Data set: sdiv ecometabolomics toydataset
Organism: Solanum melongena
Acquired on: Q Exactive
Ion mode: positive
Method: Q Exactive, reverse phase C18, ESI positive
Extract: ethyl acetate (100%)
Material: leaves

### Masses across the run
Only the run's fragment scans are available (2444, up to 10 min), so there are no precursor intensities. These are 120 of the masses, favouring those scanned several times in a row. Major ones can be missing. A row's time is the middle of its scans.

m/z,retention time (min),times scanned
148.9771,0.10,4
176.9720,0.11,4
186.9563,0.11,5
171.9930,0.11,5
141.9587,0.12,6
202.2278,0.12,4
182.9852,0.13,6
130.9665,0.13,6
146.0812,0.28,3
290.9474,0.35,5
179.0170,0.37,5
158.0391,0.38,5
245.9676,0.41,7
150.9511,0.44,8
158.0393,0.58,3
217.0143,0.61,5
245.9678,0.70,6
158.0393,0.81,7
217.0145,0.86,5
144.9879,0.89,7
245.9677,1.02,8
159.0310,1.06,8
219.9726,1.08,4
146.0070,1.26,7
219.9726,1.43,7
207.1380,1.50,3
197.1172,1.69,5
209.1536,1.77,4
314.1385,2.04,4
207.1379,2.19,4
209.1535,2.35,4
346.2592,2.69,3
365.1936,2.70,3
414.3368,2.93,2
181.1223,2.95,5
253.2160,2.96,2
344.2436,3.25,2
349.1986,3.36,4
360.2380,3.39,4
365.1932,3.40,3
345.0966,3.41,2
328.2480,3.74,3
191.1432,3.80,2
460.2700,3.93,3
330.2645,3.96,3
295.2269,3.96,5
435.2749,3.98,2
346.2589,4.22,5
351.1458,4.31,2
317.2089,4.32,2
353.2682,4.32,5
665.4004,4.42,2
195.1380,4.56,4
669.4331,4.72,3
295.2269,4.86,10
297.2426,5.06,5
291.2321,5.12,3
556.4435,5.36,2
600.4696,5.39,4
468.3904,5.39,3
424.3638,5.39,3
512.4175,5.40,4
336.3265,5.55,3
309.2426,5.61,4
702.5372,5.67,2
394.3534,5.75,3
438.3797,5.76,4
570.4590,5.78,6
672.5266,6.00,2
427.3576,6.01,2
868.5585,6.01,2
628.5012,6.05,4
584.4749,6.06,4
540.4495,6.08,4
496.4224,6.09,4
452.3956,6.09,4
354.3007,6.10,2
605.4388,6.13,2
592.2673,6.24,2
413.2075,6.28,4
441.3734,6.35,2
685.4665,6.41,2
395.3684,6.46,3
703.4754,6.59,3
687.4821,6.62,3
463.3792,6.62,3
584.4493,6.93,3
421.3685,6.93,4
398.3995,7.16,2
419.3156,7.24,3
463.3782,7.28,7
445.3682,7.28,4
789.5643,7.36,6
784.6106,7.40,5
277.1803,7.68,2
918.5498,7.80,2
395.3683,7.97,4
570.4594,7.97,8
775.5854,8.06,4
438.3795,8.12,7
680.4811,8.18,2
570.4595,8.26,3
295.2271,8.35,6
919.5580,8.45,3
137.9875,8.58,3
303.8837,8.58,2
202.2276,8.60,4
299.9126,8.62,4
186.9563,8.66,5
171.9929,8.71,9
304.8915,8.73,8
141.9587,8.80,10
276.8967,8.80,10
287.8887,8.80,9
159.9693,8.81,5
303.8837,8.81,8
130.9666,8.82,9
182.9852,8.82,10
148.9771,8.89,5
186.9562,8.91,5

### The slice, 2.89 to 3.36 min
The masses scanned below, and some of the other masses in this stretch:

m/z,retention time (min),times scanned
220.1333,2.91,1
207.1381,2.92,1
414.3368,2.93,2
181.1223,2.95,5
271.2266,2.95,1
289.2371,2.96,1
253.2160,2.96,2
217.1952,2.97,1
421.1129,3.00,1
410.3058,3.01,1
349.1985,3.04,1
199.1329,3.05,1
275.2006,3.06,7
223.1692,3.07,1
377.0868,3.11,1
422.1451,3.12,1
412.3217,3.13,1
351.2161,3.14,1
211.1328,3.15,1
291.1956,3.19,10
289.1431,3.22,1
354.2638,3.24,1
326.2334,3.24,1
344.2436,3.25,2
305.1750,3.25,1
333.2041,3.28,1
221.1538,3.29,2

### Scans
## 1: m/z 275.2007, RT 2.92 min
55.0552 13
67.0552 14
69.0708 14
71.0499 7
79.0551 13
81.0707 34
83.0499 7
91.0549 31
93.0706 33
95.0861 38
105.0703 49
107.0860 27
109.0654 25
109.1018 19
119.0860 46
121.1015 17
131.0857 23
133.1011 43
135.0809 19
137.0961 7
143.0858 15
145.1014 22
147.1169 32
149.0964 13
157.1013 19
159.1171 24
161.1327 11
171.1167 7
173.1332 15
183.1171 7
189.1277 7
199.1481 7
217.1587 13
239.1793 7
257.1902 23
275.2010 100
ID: Ion formula C18H27O2+; adduct and structure open.
Assigned peaks:
  m/z 55.0552 C4H7+
  m/z 67.0552 C5H7+
  m/z 69.0708 C5H9+
  m/z 71.0499 C4H7O+
  m/z 79.0551 C6H7+
  m/z 81.0707 C6H9+
  m/z 83.0499 C5H7O+
  m/z 91.0549 C7H7+
  m/z 93.0706 C7H9+
  m/z 95.0861 C7H11+
  m/z 105.0703 C8H9+
  m/z 107.0860 C8H11+
  m/z 109.0654 C7H9O+
  m/z 109.1018 C8H13+
  m/z 119.0860 C9H11+
  m/z 121.1015 C9H13+
  m/z 131.0857 C10H11+
  m/z 133.1011 C10H13+
  m/z 135.0809 C9H11O+
  m/z 137.0961 C9H13O+
  m/z 143.0858 C11H11+
  m/z 145.1014 C11H13+
  m/z 147.1169 C11H15+
  m/z 149.0964 C10H13O+
  m/z 157.1013 C12H13+
  m/z 159.1171 C12H15+
  m/z 161.1327 C12H17+
  m/z 171.1167 C13H15+
  m/z 173.1332 C13H17+
  m/z 189.1277 C13H17O+ (C5H10O lost)
  m/z 199.1481 C15H19+ (C3H8O2 lost)
  m/z 217.1587 C15H21O+ (C3H6O lost)
  m/z 257.1902 C18H25O+ (H2O lost)
  m/z 275.2010 C18H27O2+ (precursor)

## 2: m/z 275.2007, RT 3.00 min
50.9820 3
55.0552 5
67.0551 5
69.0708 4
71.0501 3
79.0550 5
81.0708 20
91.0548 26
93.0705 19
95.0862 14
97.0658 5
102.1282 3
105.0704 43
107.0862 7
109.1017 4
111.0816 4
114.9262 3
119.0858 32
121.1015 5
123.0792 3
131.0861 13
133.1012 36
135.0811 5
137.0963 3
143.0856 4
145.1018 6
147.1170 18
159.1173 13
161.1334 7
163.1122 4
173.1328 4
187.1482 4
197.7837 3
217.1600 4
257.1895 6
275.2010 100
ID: Ion formula C18H27O2+; adduct and structure open.
Assigned peaks:
  m/z 55.0552 C4H7+
  m/z 67.0551 C5H7+
  m/z 69.0708 C5H9+
  m/z 71.0501 C4H7O+
  m/z 79.0550 C6H7+
  m/z 81.0708 C6H9+
  m/z 91.0548 C7H7+
  m/z 93.0705 C7H9+
  m/z 95.0862 C7H11+
  m/z 97.0658 C6H9O+
  m/z 105.0704 C8H9+
  m/z 107.0862 C8H11+
  m/z 109.1017 C8H13+
  m/z 111.0816 C7H11O+
  m/z 119.0858 C9H11+
  m/z 121.1015 C9H13+
  m/z 131.0861 C10H11+
  m/z 133.1012 C10H13+
  m/z 135.0811 C9H11O+
  m/z 137.0963 C9H13O+
  m/z 143.0856 C11H11+
  m/z 145.1018 C11H13+
  m/z 147.1170 C11H15+
  m/z 159.1173 C12H15+
  m/z 161.1334 C12H17+
  m/z 163.1122 C11H15O+
  m/z 173.1328 C13H17+
  m/z 187.1482 C14H19+ (C4H8O2 lost)
  m/z 217.1600 C15H21O+ (C3H6O lost)
  m/z 275.2010 C18H27O2+ (precursor)

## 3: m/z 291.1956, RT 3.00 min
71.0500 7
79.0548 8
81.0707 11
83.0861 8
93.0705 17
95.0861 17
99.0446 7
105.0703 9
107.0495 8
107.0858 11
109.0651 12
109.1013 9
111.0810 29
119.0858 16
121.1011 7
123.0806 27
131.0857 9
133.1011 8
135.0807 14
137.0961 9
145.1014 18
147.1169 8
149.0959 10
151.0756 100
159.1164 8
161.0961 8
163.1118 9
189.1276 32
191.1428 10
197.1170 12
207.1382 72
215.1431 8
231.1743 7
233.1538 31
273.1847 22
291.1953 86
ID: Ion formula C18H27O3+; adduct and structure open.
Assigned peaks:
  m/z 71.0500 C4H7O+
  m/z 79.0548 C6H7+
  m/z 81.0707 C6H9+
  m/z 83.0861 C6H11+
  m/z 93.0705 C7H9+
  m/z 95.0861 C7H11+
  m/z 99.0446 C5H7O2+
  m/z 105.0703 C8H9+
  m/z 107.0495 C7H7O+
  m/z 107.0858 C8H11+
  m/z 109.0651 C7H9O+
  m/z 109.1013 C8H13+
  m/z 111.0810 C7H11O+
  m/z 119.0858 C9H11+
  m/z 121.1011 C9H13+
  m/z 123.0806 C8H11O+
  m/z 131.0857 C10H11+
  m/z 133.1011 C10H13+
  m/z 135.0807 C9H11O+
  m/z 137.0961 C9H13O+
  m/z 145.1014 C11H13+
  m/z 147.1169 C11H15+
  m/z 149.0959 C10H13O+
  m/z 151.0756 C9H11O2+
  m/z 161.0961 C11H13O+
  m/z 163.1118 C11H15O+
  m/z 189.1276 C13H17O+
  m/z 191.1428 C13H19O+
  m/z 197.1170 C11H17O3+ (C7H10 lost)
  m/z 207.1382 C13H19O2+ (C5H8O lost)
  m/z 215.1431 C15H19O+ (C3H8O2 lost)
  m/z 231.1743 C16H23O+ (C2H4O2 lost)
  m/z 233.1538 C15H21O2+ (C3H6O lost)
  m/z 291.1953 C18H27O3+ (precursor)

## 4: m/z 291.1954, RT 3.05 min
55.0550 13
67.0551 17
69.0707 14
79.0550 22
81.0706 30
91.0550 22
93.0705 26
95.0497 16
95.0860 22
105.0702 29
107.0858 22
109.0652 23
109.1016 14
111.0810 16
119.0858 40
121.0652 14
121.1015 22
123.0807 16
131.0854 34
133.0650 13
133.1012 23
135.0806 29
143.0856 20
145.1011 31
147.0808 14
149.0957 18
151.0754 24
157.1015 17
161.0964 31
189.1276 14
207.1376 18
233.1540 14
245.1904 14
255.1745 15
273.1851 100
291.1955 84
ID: Ion formula C18H27O3+; adduct and structure open.
Assigned peaks:
  m/z 55.0550 C4H7+
  m/z 67.0551 C5H7+
  m/z 69.0707 C5H9+
  m/z 79.0550 C6H7+
  m/z 81.0706 C6H9+
  m/z 91.0550 C7H7+
  m/z 93.0705 C7H9+
  m/z 95.0497 C6H7O+
  m/z 95.0860 C7H11+
  m/z 105.0702 C8H9+
  m/z 107.0858 C8H11+
  m/z 109.0652 C7H9O+
  m/z 109.1016 C8H13+
  m/z 111.0810 C7H11O+
  m/z 119.0858 C9H11+
  m/z 121.0652 C8H9O+
  m/z 121.1015 C9H13+
  m/z 123.0807 C8H11O+
  m/z 131.0854 C10H11+
  m/z 133.0650 C9H9O+
  m/z 133.1012 C10H13+
  m/z 135.0806 C9H11O+
  m/z 143.0856 C11H11+
  m/z 145.1011 C11H13+
  m/z 147.0808 C10H11O+
  m/z 149.0957 C10H13O+
  m/z 151.0754 C9H11O2+
  m/z 157.1015 C12H13+
  m/z 161.0964 C11H13O+
  m/z 189.1276 C13H17O+
  m/z 233.1540 C15H21O2+ (C3H6O lost)
  m/z 245.1904 C17H25O+ (CH2O2 lost)
  m/z 255.1745 C18H23O+ (2 H2O lost)
  m/z 273.1851 C18H25O2+ (H2O lost)
  m/z 291.1955 C18H27O3+ (precursor)

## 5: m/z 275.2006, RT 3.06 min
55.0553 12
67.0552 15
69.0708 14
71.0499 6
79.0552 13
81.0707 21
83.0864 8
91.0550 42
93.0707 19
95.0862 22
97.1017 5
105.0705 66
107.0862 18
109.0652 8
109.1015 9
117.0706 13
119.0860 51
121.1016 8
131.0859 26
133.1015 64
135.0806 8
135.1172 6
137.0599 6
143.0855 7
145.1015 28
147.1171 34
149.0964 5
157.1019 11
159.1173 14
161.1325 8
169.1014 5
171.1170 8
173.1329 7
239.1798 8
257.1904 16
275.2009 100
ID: Ion formula C18H27O2+; adduct and structure open.
Assigned peaks:
  m/z 55.0553 C4H7+
  m/z 67.0552 C5H7+
  m/z 69.0708 C5H9+
  m/z 71.0499 C4H7O+
  m/z 79.0552 C6H7+
  m/z 81.0707 C6H9+
  m/z 83.0864 C6H11+
  m/z 91.0550 C7H7+
  m/z 93.0707 C7H9+
  m/z 95.0862 C7H11+
  m/z 97.1017 C7H13+
  m/z 105.0705 C8H9+
  m/z 107.0862 C8H11+
  m/z 109.0652 C7H9O+
  m/z 109.1015 C8H13+
  m/z 117.0706 C9H9+
  m/z 119.0860 C9H11+
  m/z 121.1016 C9H13+
  m/z 131.0859 C10H11+
  m/z 133.1015 C10H13+
  m/z 135.0806 C9H11O+
  m/z 135.1172 C10H15+
  m/z 137.0599 C8H9O2+
  m/z 143.0855 C11H11+
  m/z 145.1015 C11H13+
  m/z 147.1171 C11H15+
  m/z 149.0964 C10H13O+
  m/z 157.1019 C12H13+
  m/z 159.1173 C12H15+
  m/z 161.1325 C12H17+
  m/z 171.1170 C13H15+
  m/z 173.1329 C13H17+
  m/z 239.1798 C18H23+ (2 H2O lost)
  m/z 257.1904 C18H25O+ (H2O lost)
  m/z 275.2009 C18H27O2+ (precursor)

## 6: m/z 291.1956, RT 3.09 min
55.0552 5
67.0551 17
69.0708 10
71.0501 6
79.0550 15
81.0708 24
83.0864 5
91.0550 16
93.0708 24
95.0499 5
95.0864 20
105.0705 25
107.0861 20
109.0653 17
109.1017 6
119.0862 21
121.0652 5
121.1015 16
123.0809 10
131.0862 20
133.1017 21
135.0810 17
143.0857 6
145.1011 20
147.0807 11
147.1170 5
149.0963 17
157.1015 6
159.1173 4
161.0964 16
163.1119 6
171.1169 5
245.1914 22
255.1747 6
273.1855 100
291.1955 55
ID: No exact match. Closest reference: Prostaglandin A1, CCCCCC(O)C=CC1C=CC(=O)C1CCCCCCC(=O)O ([M+H-H2O]+ 319.2268), shifted by -28.0313 (-C2H4). That gives C18H27O3+. The link is tentative.
Assigned peaks:
  m/z 55.0552 C4H7+
  m/z 67.0551 C5H7+
  m/z 69.0708 C5H9+
  m/z 79.0550 C6H7+
  m/z 81.0708 C6H9+
  m/z 83.0864 C6H11+
  m/z 91.0550 C7H7+
  m/z 93.0708 C7H9+
  m/z 95.0499 C6H7O+
  m/z 95.0864 C7H11+
  m/z 105.0705 C8H9+
  m/z 107.0861 C8H11+
  m/z 109.0653 C7H9O+
  m/z 109.1017 C8H13+
  m/z 119.0862 C9H11+
  m/z 121.0652 C8H9O+
  m/z 123.0809 C8H11O+
  m/z 131.0862 C10H11+
  m/z 133.1017 C10H13+
  m/z 135.0810 C9H11O+
  m/z 143.0857 C11H11+
  m/z 145.1011 C11H13+
  m/z 147.0807 C10H11O+
  m/z 147.1170 C11H15+
  m/z 157.1015 C12H13+
  m/z 159.1173 C12H15+
  m/z 161.0964 C11H13O+
  m/z 163.1119 C11H15O+
  m/z 171.1169 C13H15+
  m/z 245.1914 C17H25O+ (CH2O2 lost)
  m/z 255.1747 C18H23O+ (2 H2O lost)
  m/z 273.1855 C18H25O2+ (H2O lost)
  m/z 291.1955 C18H27O3+ (precursor)

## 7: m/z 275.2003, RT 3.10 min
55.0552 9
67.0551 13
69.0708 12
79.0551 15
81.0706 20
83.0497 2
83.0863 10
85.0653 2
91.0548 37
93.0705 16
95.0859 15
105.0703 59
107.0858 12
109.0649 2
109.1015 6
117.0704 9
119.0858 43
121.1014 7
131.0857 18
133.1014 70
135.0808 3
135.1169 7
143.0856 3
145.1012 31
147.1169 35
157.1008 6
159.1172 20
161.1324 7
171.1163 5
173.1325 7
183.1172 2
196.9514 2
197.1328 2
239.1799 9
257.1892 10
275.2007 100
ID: Ion formula C18H27O2+; adduct and structure open.
Assigned peaks:
  m/z 55.0552 C4H7+
  m/z 67.0551 C5H7+
  m/z 69.0708 C5H9+
  m/z 79.0551 C6H7+
  m/z 81.0706 C6H9+
  m/z 83.0863 C6H11+
  m/z 91.0548 C7H7+
  m/z 93.0705 C7H9+
  m/z 95.0859 C7H11+
  m/z 105.0703 C8H9+
  m/z 107.0858 C8H11+
  m/z 109.1015 C8H13+
  m/z 117.0704 C9H9+
  m/z 119.0858 C9H11+
  m/z 121.1014 C9H13+
  m/z 131.0857 C10H11+
  m/z 133.1014 C10H13+
  m/z 135.1169 C10H15+
  m/z 143.0856 C11H11+
  m/z 145.1012 C11H13+
  m/z 147.1169 C11H15+
  m/z 157.1008 C12H13+
  m/z 159.1172 C12H15+
  m/z 161.1324 C12H17+
  m/z 173.1325 C13H17+
  m/z 239.1799 C18H23+ (2 H2O lost)
  m/z 275.2007 C18H27O2+ (precursor)

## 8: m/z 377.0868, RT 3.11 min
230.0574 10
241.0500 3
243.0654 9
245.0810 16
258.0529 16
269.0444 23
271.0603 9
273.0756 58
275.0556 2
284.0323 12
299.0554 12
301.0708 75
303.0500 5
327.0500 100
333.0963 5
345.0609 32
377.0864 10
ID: Likely formula C18H16O9 ([M+H]+, ion C18H17O9+).
Assigned peaks:
  m/z 230.0574 C13H10O4+•
  m/z 243.0654 C14H11O4+
  m/z 245.0810 C14H13O4+
  m/z 258.0529 C14H10O5+•
  m/z 269.0444 C15H9O5+
  m/z 271.0603 C15H11O5+
  m/z 284.0323 C15H8O6+•
  m/z 299.0554 C16H11O6+ (C2H6O3 lost)
  m/z 301.0708 C16H13O6+ (C2H4O3 lost)
  m/z 303.0500 C15H11O7+ (C3H6O2 lost)
  m/z 327.0500 C17H11O7+
  m/z 345.0609 C17H13O8+ (CH4O lost)
  m/z 377.0864 C18H17O9+ (precursor)

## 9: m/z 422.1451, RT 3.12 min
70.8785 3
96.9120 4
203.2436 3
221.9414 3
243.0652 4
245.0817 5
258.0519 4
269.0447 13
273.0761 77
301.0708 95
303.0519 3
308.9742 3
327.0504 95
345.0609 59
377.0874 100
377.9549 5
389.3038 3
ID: Ion formula C20H24NO9+; adduct and structure open.
Assigned peaks:
  m/z 245.0817 C14H13O4+
  m/z 273.0761 C15H13O5+
  m/z 301.0708 C16H13O6+
  m/z 327.0504 C17H11O7+
  m/z 345.0609 C17H13O8+
  m/z 377.0874 C18H17O9+ (C2H7N lost)

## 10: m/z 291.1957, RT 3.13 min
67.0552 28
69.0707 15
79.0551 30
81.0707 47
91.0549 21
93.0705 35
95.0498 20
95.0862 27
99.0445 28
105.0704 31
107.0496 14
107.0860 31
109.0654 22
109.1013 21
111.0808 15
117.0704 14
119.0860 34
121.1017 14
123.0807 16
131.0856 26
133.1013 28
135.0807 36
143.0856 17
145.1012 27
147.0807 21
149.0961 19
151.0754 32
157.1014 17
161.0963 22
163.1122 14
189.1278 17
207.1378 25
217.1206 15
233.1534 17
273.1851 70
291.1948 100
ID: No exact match. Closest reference: FA 18:2;O3 ([M+H-2H2O]+ 293.2111), shifted by -2.0157 (-H2). That gives C18H27O3+. The link is tentative.
Assigned peaks:
  m/z 67.0552 C5H7+
  m/z 69.0707 C5H9+
  m/z 79.0551 C6H7+
  m/z 81.0707 C6H9+
  m/z 91.0549 C7H7+
  m/z 93.0705 C7H9+
  m/z 95.0498 C6H7O+
  m/z 95.0862 C7H11+
  m/z 105.0704 C8H9+
  m/z 107.0496 C7H7O+
  m/z 107.0860 C8H11+
  m/z 109.0654 C7H9O+
  m/z 109.1013 C8H13+
  m/z 117.0704 C9H9+
  m/z 119.0860 C9H11+
  m/z 121.1017 C9H13+
  m/z 123.0807 C8H11O+
  m/z 131.0856 C10H11+
  m/z 133.1013 C10H13+
  m/z 135.0807 C9H11O+
  m/z 143.0856 C11H11+
  m/z 145.1012 C11H13+
  m/z 147.0807 C10H11O+
  m/z 149.0961 C10H13O+
  m/z 157.1014 C12H13+
  m/z 161.0963 C11H13O+
  m/z 163.1122 C11H15O+
  m/z 273.1851 C18H25O2+ (H2O lost)
  m/z 291.1948 C18H27O3+ (precursor)

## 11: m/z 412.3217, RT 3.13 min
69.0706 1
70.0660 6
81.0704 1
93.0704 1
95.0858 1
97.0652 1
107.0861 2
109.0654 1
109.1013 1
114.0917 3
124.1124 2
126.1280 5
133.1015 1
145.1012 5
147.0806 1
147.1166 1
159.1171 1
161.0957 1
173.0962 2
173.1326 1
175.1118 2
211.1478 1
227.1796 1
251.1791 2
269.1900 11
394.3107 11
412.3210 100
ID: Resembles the [M+H-H2O]+ spectrum of a known compound (CC1=CC2C=C(C)C(C)C3C(CC(C)C)NC(=O)C23C(=O)CCC2OC(C)(C)OC2CC1, m/z 426.3003); the precursor differs by +H2 -O. That gives C27H42NO2+. The link is tentative.
Assigned peaks:
  m/z 70.0660 C4H8N+
  m/z 81.0704 C6H9+
  m/z 93.0704 C7H9+
  m/z 95.0858 C7H11+
  m/z 97.0652 C6H9O+
  m/z 107.0861 C8H11+
  m/z 109.0654 C7H9O+
  m/z 109.1013 C8H13+
  m/z 114.0917 C6H12NO+
  m/z 124.1124 C8H14N+
  m/z 126.1280 C8H16N+
  m/z 133.1015 C10H13+
  m/z 145.1012 C11H13+
  m/z 147.0806 C10H11O+
  m/z 147.1166 C11H15+
  m/z 159.1171 C12H15+
  m/z 161.0957 C11H13O+
  m/z 173.0962 C12H13O+
  m/z 175.1118 C12H15O+
  m/z 227.1796 C17H23+
  m/z 269.1900 C19H25O+
  m/z 394.3107 C27H40NO+ (H2O lost)
  m/z 412.3210 C27H42NO2+ (precursor)

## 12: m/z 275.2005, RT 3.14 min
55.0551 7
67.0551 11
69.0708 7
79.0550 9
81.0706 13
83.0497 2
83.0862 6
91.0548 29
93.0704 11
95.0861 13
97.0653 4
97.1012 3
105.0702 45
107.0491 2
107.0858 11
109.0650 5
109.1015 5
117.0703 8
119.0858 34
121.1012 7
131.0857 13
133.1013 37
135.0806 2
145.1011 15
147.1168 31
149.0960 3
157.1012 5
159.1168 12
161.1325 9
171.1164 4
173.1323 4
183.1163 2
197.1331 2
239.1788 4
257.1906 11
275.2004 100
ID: Ion formula C18H27O2+; adduct and structure open.
Assigned peaks:
  m/z 55.0551 C4H7+
  m/z 67.0551 C5H7+
  m/z 69.0708 C5H9+
  m/z 79.0550 C6H7+
  m/z 81.0706 C6H9+
  m/z 83.0497 C5H7O+
  m/z 83.0862 C6H11+
  m/z 91.0548 C7H7+
  m/z 93.0704 C7H9+
  m/z 95.0861 C7H11+
  m/z 97.0653 C6H9O+
  m/z 97.1012 C7H13+
  m/z 105.0702 C8H9+
  m/z 107.0491 C7H7O+
  m/z 107.0858 C8H11+
  m/z 109.0650 C7H9O+
  m/z 109.1015 C8H13+
  m/z 117.0703 C9H9+
  m/z 119.0858 C9H11+
  m/z 121.1012 C9H13+
  m/z 131.0857 C10H11+
  m/z 133.1013 C10H13+
  m/z 145.1011 C11H13+
  m/z 147.1168 C11H15+
  m/z 149.0960 C10H13O+
  m/z 157.1012 C12H13+
  m/z 159.1168 C12H15+
  m/z 161.1325 C12H17+
  m/z 173.1323 C13H17+
  m/z 197.1331 C15H17+
  m/z 257.1906 C18H25O+ (H2O lost)
  m/z 275.2004 C18H27O2+ (precursor)

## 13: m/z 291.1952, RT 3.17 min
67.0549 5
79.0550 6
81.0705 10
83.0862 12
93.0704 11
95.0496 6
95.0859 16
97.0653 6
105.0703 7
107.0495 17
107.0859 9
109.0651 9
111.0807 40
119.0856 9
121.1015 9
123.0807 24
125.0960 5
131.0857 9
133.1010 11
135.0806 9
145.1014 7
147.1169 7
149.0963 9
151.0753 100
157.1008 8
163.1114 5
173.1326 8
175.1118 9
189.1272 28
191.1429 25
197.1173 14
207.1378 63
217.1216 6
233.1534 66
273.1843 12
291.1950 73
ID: Ion formula C18H27O3+; adduct and structure open.
Assigned peaks:
  m/z 67.0549 C5H7+
  m/z 79.0550 C6H7+
  m/z 81.0705 C6H9+
  m/z 83.0862 C6H11+
  m/z 93.0704 C7H9+
  m/z 95.0496 C6H7O+
  m/z 95.0859 C7H11+
  m/z 97.0653 C6H9O+
  m/z 105.0703 C8H9+
  m/z 107.0495 C7H7O+
  m/z 107.0859 C8H11+
  m/z 109.0651 C7H9O+
  m/z 111.0807 C7H11O+
  m/z 119.0856 C9H11+
  m/z 121.1015 C9H13+
  m/z 123.0807 C8H11O+
  m/z 125.0960 C8H13O+
  m/z 131.0857 C10H11+
  m/z 133.1010 C10H13+
  m/z 135.0806 C9H11O+
  m/z 145.1014 C11H13+
  m/z 147.1169 C11H15+
  m/z 149.0963 C10H13O+
  m/z 151.0753 C9H11O2+
  m/z 157.1008 C12H13+
  m/z 163.1114 C11H15O+
  m/z 173.1326 C13H17+
  m/z 175.1118 C12H15O+
  m/z 189.1272 C13H17O+
  m/z 191.1429 C13H19O+
  m/z 197.1173 C11H17O3+ (C7H10 lost)
  m/z 207.1378 C13H19O2+ (C5H8O lost)
  m/z 291.1950 C18H27O3+ (precursor)

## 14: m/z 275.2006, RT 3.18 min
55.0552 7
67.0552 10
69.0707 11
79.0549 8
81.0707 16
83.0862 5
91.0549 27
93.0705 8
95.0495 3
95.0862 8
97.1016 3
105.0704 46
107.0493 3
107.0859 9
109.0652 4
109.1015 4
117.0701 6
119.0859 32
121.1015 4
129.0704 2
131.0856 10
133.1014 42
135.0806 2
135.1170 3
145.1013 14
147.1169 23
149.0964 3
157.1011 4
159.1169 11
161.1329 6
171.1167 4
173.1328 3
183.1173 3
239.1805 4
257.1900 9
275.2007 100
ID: Ion formula C18H27O2+; adduct and structure open. Likely class: Fatty Acyls.
Assigned peaks:
  m/z 55.0552 C4H7+
  m/z 67.0552 C5H7+
  m/z 69.0707 C5H9+
  m/z 79.0549 C6H7+
  m/z 81.0707 C6H9+
  m/z 83.0862 C6H11+
  m/z 91.0549 C7H7+
  m/z 93.0705 C7H9+
  m/z 95.0495 C6H7O+
  m/z 95.0862 C7H11+
  m/z 97.1016 C7H13+
  m/z 105.0704 C8H9+
  m/z 107.0493 C7H7O+
  m/z 107.0859 C8H11+
  m/z 109.0652 C7H9O+
  m/z 109.1015 C8H13+
  m/z 117.0701 C9H9+
  m/z 119.0859 C9H11+
  m/z 121.1015 C9H13+
  m/z 131.0856 C10H11+
  m/z 133.1014 C10H13+
  m/z 135.1170 C10H15+
  m/z 145.1013 C11H13+
  m/z 147.1169 C11H15+
  m/z 149.0964 C10H13O+
  m/z 157.1011 C12H13+
  m/z 159.1169 C12H15+
  m/z 161.1329 C12H17+
  m/z 171.1167 C13H15+
  m/z 173.1328 C13H17+
  m/z 239.1805 C18H23+ (2 H2O lost)
  m/z 257.1900 C18H25O+ (H2O lost)
  m/z 275.2007 C18H27O2+ (precursor)

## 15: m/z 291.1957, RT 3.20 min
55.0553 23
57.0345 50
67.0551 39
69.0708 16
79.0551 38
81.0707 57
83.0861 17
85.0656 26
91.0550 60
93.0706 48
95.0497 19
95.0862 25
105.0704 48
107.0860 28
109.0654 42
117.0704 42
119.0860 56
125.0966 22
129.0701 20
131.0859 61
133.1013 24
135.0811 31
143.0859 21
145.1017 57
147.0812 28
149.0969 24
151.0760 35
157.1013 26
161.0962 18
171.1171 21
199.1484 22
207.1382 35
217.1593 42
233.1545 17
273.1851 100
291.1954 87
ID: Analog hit: FA 18:3;O2 | [M+H-H2O]+ | delta -2.0157 | -H2. Ion formula C18H27O3+. Treat the relationship as a lead only.
Assigned peaks:
  m/z 55.0553 C4H7+
  m/z 57.0345 C3H5O+
  m/z 67.0551 C5H7+
  m/z 69.0708 C5H9+
  m/z 79.0551 C6H7+
  m/z 81.0707 C6H9+
  m/z 83.0861 C6H11+
  m/z 85.0656 C5H9O+
  m/z 91.0550 C7H7+
  m/z 93.0706 C7H9+
  m/z 95.0497 C6H7O+
  m/z 95.0862 C7H11+
  m/z 105.0704 C8H9+
  m/z 107.0860 C8H11+
  m/z 109.0654 C7H9O+
  m/z 117.0704 C9H9+
  m/z 119.0860 C9H11+
  m/z 125.0966 C8H13O+
  m/z 129.0701 C10H9+
  m/z 131.0859 C10H11+
  m/z 133.1013 C10H13+
  m/z 135.0811 C9H11O+
  m/z 143.0859 C11H11+
  m/z 145.1017 C11H13+
  m/z 147.0812 C10H11O+
  m/z 149.0969 C10H13O+
  m/z 157.1013 C12H13+
  m/z 161.0962 C11H13O+
  m/z 273.1851 C18H25O2+ (H2O lost)
  m/z 291.1954 C18H27O3+ (precursor)

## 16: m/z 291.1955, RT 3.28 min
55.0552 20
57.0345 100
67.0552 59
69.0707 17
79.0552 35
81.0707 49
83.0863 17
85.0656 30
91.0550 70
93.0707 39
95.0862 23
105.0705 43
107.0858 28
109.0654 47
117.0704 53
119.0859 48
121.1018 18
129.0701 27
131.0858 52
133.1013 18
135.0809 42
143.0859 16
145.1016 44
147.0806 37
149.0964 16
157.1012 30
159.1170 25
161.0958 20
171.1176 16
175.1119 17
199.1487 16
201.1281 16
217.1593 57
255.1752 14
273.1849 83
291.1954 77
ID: Ion formula C18H27O3+; adduct and structure open.
Assigned peaks:
  m/z 55.0552 C4H7+
  m/z 57.0345 C3H5O+
  m/z 67.0552 C5H7+
  m/z 69.0707 C5H9+
  m/z 79.0552 C6H7+
  m/z 81.0707 C6H9+
  m/z 83.0863 C6H11+
  m/z 85.0656 C5H9O+
  m/z 91.0550 C7H7+
  m/z 93.0707 C7H9+
  m/z 95.0862 C7H11+
  m/z 105.0705 C8H9+
  m/z 107.0858 C8H11+
  m/z 109.0654 C7H9O+
  m/z 117.0704 C9H9+
  m/z 119.0859 C9H11+
  m/z 121.1018 C9H13+
  m/z 129.0701 C10H9+
  m/z 131.0858 C10H11+
  m/z 133.1013 C10H13+
  m/z 135.0809 C9H11O+
  m/z 143.0859 C11H11+
  m/z 145.1016 C11H13+
  m/z 147.0806 C10H11O+
  m/z 149.0964 C10H13O+
  m/z 157.1012 C12H13+
  m/z 159.1170 C12H15+
  m/z 161.0958 C11H13O+
  m/z 171.1176 C13H15+
  m/z 175.1119 C12H15O+
  m/z 199.1487 C15H19+ (C3H8O3 lost)
  m/z 201.1281 C14H17O+ (C4H10O2 lost)
  m/z 217.1593 C15H21O+ (C3H6O2 lost)
  m/z 255.1752 C18H23O+ (2 H2O lost)
  m/z 273.1849 C18H25O2+ (H2O lost)
  m/z 291.1954 C18H27O3+ (precursor)

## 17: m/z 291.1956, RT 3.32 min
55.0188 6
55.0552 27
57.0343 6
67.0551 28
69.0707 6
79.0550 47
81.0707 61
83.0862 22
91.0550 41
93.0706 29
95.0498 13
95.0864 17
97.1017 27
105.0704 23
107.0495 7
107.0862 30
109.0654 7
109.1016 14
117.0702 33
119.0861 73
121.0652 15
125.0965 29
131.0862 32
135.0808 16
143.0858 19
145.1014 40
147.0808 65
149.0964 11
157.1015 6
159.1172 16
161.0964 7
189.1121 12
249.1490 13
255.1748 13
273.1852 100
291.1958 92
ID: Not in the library, but it fragments like FA 18:4;O offset by -2.0157 = -H2. That gives C18H26O3 ([M+H]+). Most simply two fewer hydrogens (one more ring or double bond), position undetermined. Treat the relationship as a lead only.
Assigned peaks:
  m/z 55.0188 C3H3O+
  m/z 55.0552 C4H7+
  m/z 67.0551 C5H7+
  m/z 69.0707 C5H9+
  m/z 79.0550 C6H7+
  m/z 81.0707 C6H9+
  m/z 83.0862 C6H11+
  m/z 91.0550 C7H7+
  m/z 93.0706 C7H9+
  m/z 95.0498 C6H7O+
  m/z 95.0864 C7H11+
  m/z 97.1017 C7H13+
  m/z 105.0704 C8H9+
  m/z 107.0495 C7H7O+
  m/z 107.0862 C8H11+
  m/z 109.0654 C7H9O+
  m/z 109.1016 C8H13+
  m/z 117.0702 C9H9+
  m/z 119.0861 C9H11+
  m/z 121.0652 C8H9O+
  m/z 125.0965 C8H13O+
  m/z 131.0862 C10H11+
  m/z 135.0808 C9H11O+
  m/z 143.0858 C11H11+
  m/z 145.1014 C11H13+
  m/z 147.0808 C10H11O+
  m/z 149.0964 C10H13O+
  m/z 157.1015 C12H13+
  m/z 159.1172 C12H15+
  m/z 161.0964 C11H13O+
  m/z 255.1748 C18H23O+ (2 H2O lost)
  m/z 273.1852 C18H25O2+ (H2O lost)
  m/z 291.1958 C18H27O3+ (precursor)

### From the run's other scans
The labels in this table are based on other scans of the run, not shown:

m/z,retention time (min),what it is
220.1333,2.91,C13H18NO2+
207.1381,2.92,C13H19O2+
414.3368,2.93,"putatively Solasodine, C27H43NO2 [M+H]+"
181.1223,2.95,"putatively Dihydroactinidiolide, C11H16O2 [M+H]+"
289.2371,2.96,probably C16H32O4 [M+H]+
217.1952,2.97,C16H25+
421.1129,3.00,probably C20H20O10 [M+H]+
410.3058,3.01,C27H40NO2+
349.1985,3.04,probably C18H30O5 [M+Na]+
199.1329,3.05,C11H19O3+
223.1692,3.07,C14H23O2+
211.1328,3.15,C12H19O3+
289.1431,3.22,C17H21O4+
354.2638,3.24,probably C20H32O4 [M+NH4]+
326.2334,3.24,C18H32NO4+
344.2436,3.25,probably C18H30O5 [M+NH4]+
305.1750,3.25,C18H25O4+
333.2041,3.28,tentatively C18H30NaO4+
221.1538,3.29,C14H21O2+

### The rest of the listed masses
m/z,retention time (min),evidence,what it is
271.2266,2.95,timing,probably [M+H-H2O]+ of the molecule that gives 289.2371 (C16H32O4)
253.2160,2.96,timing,probably [M+H-2H2O]+ of the molecule that gives 289.2371 (C16H32O4)
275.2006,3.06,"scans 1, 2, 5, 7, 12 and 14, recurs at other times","C18H27O2+ (perhaps background, or a peak's tail)"
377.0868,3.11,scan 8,probably C18H16O9 [M+H]+
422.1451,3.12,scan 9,C20H24NO9+
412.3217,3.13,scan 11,C27H42NO2+
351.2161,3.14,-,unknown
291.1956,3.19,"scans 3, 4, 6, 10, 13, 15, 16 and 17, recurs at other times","probably C18H26O3 [M+H]+ (perhaps background, or a peak's tail)"

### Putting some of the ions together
- At 2.96 min, 3 masses probably come from one molecule, C16H32O4: 289.2371 [M+H]+, 271.2266 [M+H-H2O]+ and 253.2160 [M+H-2H2O]+.